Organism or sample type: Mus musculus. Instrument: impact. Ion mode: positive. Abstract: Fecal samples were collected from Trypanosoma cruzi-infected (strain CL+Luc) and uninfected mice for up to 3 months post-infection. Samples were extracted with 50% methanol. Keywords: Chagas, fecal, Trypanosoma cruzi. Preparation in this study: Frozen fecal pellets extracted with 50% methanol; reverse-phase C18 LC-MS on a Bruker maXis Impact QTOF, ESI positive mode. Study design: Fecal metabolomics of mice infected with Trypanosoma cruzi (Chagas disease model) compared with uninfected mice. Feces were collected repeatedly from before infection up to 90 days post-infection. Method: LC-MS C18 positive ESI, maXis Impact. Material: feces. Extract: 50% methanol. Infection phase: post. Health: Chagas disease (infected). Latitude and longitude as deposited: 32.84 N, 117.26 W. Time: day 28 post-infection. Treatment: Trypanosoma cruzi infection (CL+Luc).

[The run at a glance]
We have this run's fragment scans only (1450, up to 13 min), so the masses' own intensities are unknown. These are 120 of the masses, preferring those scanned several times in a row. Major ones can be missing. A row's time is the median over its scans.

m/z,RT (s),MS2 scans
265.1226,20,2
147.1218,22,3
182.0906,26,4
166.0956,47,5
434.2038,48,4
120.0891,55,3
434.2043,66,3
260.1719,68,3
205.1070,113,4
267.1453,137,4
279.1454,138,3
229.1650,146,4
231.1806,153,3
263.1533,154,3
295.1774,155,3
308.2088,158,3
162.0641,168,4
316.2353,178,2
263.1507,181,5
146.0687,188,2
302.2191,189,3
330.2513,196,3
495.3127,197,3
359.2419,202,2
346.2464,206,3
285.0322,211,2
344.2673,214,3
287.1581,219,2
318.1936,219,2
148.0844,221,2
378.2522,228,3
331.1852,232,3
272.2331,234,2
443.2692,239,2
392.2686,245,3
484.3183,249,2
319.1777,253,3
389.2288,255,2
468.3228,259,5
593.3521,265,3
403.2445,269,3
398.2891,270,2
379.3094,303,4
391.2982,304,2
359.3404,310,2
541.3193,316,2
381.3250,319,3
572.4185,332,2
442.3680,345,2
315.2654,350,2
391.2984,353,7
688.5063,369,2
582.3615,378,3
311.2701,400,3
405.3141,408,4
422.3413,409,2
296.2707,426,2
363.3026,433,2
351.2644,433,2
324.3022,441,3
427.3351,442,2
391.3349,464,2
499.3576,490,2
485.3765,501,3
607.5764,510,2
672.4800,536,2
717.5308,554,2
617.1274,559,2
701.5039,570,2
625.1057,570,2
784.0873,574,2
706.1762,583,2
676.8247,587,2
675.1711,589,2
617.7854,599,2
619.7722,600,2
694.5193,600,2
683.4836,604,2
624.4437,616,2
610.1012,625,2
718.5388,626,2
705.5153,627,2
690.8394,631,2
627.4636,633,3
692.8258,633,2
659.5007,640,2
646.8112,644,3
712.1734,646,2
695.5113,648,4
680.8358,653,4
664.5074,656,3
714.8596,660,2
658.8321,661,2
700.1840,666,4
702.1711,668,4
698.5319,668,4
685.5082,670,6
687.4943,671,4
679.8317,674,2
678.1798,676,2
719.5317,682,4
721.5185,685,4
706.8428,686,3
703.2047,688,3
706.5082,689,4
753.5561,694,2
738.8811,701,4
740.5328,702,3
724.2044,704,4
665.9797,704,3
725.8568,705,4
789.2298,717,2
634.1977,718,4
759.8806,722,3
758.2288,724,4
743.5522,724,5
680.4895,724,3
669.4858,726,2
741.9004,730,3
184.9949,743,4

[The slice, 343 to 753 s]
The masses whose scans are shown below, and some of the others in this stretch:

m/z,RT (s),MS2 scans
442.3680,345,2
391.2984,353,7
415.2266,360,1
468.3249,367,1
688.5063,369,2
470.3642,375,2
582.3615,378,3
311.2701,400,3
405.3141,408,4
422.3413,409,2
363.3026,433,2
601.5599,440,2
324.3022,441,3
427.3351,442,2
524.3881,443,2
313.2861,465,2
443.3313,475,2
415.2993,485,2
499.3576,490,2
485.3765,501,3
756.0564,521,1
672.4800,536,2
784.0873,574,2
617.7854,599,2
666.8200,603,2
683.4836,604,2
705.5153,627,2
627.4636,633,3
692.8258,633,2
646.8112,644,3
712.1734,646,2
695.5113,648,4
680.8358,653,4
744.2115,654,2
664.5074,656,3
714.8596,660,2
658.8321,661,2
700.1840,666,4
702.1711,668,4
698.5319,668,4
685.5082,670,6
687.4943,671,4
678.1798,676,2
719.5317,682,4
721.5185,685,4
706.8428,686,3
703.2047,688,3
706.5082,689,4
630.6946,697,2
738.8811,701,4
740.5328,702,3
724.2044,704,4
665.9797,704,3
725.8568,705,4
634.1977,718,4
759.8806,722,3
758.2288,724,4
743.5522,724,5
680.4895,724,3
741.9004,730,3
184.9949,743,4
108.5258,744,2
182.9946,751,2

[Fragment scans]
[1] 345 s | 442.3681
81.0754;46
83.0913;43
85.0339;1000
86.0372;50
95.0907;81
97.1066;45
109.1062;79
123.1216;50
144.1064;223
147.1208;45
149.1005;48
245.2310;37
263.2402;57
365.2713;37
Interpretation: Ion formula probably C29H48NO2+. Another ion of the same compound would help confirm this.

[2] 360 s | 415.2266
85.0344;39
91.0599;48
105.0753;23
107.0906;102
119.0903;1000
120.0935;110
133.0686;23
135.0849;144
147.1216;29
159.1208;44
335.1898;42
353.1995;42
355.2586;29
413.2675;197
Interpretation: Ion formula probably C23H36KO4+. Another ion of the same compound would help confirm this. Much of the strong signal is not assigned to this ion.

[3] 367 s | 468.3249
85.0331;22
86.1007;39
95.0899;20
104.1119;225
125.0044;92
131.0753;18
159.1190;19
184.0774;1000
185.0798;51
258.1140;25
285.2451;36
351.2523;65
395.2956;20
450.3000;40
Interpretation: Ion formula probably C23H51NO4PS+.

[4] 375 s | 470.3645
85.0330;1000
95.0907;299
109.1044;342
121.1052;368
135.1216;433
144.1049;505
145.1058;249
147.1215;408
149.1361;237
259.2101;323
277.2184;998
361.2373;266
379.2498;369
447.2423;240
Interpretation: Ion formula probably C30H48NO3+. Another ion of the same compound would help confirm this. Much of the strong signal is not assigned to this ion.

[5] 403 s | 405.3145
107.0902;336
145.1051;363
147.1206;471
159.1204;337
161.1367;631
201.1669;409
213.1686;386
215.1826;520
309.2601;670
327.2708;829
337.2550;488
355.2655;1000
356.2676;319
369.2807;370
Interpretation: The ion is C27H42NaO+. Another ion of the same compound would help confirm this. Much of the strong signal is not assigned to this ion.

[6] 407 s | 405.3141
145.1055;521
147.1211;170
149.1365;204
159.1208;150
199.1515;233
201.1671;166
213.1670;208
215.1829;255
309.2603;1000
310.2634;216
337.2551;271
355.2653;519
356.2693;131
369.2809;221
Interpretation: Ion formula probably C27H42NaO+. Another ion of the same compound would help confirm this. Much of the strong signal is not assigned to this ion.

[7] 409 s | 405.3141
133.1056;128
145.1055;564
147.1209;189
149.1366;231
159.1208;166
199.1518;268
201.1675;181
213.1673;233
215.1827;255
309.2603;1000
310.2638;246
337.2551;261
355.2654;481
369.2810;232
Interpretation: Ion formula probably C27H42NaO+. Another ion of the same compound would help confirm this. Much of the strong signal is not assigned to this ion.

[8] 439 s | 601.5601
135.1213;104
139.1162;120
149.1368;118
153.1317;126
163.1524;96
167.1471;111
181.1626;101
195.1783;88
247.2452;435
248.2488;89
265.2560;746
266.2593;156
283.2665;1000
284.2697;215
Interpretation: Formula candidates: C40H73O3+ 0.20.

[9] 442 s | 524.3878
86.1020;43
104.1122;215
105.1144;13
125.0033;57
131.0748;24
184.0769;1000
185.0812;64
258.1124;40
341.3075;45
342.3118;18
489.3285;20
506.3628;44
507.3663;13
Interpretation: Formula candidates: C30H55NO4P+ 0.13.

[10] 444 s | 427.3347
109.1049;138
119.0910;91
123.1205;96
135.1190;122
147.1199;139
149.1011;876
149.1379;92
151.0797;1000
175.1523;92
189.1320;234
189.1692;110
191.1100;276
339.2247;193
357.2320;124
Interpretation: Ion formula probably C27H43N2O2+. Much of the strong signal is not assigned to this ion.

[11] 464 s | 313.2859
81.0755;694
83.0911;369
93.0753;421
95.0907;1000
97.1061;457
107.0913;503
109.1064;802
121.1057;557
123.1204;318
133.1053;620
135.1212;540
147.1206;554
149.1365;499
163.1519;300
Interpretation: Ion formula probably C18H37N2O2+. A better scan would help confirm this. Much of the strong signal is not assigned to this ion.

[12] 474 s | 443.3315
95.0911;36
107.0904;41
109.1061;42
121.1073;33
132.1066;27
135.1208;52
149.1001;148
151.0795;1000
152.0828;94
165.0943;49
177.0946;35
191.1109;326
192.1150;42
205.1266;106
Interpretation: Formula candidates: C24H47N2O3S+ 0.21.

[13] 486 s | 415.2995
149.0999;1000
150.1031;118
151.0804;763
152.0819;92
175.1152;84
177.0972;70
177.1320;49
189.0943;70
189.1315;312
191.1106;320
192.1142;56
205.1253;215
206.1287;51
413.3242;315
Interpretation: Formula candidates: C22H43N2O3S+ 0.09.

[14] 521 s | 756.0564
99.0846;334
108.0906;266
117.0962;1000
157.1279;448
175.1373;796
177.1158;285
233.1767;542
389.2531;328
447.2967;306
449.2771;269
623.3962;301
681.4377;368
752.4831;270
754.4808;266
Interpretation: No annotation.

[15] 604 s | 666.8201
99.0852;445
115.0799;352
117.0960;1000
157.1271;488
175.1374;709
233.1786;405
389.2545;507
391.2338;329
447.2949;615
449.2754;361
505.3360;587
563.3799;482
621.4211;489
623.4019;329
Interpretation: Likely inorganic or metal-containing ion. A better scan would help confirm this.

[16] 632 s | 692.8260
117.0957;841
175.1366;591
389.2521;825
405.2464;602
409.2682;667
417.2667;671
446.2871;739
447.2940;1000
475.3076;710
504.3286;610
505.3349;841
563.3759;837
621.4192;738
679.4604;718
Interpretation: Likely inorganic or metal-containing ion. A better scan would help confirm this.

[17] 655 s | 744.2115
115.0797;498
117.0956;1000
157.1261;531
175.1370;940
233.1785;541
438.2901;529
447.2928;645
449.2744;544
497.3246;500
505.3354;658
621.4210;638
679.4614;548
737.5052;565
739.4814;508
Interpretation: Ion C35H41BrFKN7O3+; neutral C35H41BrFN7O3, RDBE 18; structure open.

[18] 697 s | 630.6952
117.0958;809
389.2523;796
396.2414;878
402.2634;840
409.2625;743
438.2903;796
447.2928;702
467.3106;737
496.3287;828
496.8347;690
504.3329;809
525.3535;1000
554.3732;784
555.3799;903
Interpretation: Likely inorganic or metal-containing ion. A better scan would help confirm this.

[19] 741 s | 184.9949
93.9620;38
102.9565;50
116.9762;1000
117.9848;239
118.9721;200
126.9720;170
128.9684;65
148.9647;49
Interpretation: Likely inorganic or metal-containing ion.

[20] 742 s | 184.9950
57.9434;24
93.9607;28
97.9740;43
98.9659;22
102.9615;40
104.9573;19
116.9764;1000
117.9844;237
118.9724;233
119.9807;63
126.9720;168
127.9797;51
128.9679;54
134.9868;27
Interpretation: Likely inorganic or metal-containing ion.

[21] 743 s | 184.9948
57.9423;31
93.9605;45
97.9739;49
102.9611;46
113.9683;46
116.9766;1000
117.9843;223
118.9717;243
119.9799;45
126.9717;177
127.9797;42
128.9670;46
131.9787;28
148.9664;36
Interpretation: Likely inorganic or metal-containing ion.

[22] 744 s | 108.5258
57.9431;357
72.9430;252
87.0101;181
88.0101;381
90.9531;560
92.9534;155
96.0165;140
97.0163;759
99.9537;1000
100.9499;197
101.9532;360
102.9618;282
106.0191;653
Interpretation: Likely inorganic or metal-containing ion.

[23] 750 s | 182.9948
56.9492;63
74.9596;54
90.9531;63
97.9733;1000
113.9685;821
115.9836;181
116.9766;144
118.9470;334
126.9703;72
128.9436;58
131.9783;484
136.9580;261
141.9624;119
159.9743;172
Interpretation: Likely inorganic or metal-containing ion.

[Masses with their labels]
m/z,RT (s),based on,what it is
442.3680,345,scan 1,tentatively C29H48NO2+
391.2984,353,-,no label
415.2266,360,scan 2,tentatively C23H36KO4+ (the spectrum may be mixed)
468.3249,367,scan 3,tentatively C23H51NO4PS+
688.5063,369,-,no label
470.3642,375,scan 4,tentatively C30H48NO3+ (the spectrum may be mixed)
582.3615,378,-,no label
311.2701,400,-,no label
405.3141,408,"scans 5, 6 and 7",probably C27H42NaO+ (the spectrum may be mixed)
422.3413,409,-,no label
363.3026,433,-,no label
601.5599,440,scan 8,no label
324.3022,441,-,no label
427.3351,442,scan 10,tentatively C27H43N2O2+ (the spectrum may be mixed)
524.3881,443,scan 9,no label
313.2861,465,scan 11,tentatively C18H37N2O2+ (the spectrum may be mixed)
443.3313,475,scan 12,no label
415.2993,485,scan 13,no label
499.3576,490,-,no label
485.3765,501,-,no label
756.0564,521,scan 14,no label
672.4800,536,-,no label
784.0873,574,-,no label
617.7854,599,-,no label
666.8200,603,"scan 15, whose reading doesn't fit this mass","probably a PEG-type polymer or detergent, one of a series 44.026 Da apart in neutral mass"
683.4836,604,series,"probably a PEG-type polymer or detergent, one of a series 44.026 Da apart in neutral mass"
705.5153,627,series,"probably a PEG-type polymer or detergent, one of a series 44.026 Da apart in neutral mass"
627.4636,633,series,"probably a PEG-type polymer or detergent, one of a series 44.026 Da apart in neutral mass"
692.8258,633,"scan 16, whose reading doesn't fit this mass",no label
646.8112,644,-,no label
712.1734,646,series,"probably a PEG-type polymer or detergent, one of a series 44.026 Da apart in neutral mass"
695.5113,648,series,"probably a PEG-type polymer or detergent, one of a series 44.026 Da apart in neutral mass"
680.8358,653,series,"probably a PEG-type polymer or detergent, one of a series 44.026 Da apart in neutral mass"
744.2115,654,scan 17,C35H41BrFKN7O3+
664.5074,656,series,"probably a PEG-type polymer or detergent, one of a series 44.026 Da apart in neutral mass"
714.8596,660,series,"probably a PEG-type polymer or detergent, one of a series 44.026 Da apart in neutral mass"
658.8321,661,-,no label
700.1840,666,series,"probably a PEG-type polymer or detergent, one of a series 44.026 Da apart in neutral mass"
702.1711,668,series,"probably a PEG-type polymer or detergent, one of a series 44.026 Da apart in neutral mass"
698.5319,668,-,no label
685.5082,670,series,"probably a PEG-type polymer or detergent, one of a series 44.026 Da apart in neutral mass"
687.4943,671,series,"probably a PEG-type polymer or detergent, one of a series 44.026 Da apart in neutral mass"
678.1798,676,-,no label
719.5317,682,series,"probably a PEG-type polymer or detergent, one of a series 44.026 Da apart in neutral mass"
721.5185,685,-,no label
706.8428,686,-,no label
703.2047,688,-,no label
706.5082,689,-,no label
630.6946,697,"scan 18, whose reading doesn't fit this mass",no label
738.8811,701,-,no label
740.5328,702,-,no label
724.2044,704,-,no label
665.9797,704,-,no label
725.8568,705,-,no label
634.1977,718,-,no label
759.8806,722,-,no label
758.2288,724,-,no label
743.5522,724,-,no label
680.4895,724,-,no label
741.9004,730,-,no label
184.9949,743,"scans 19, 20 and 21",probably an inorganic or metal-containing ion
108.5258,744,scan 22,probably an inorganic or metal-containing ion
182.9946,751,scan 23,probably an inorganic or metal-containing ion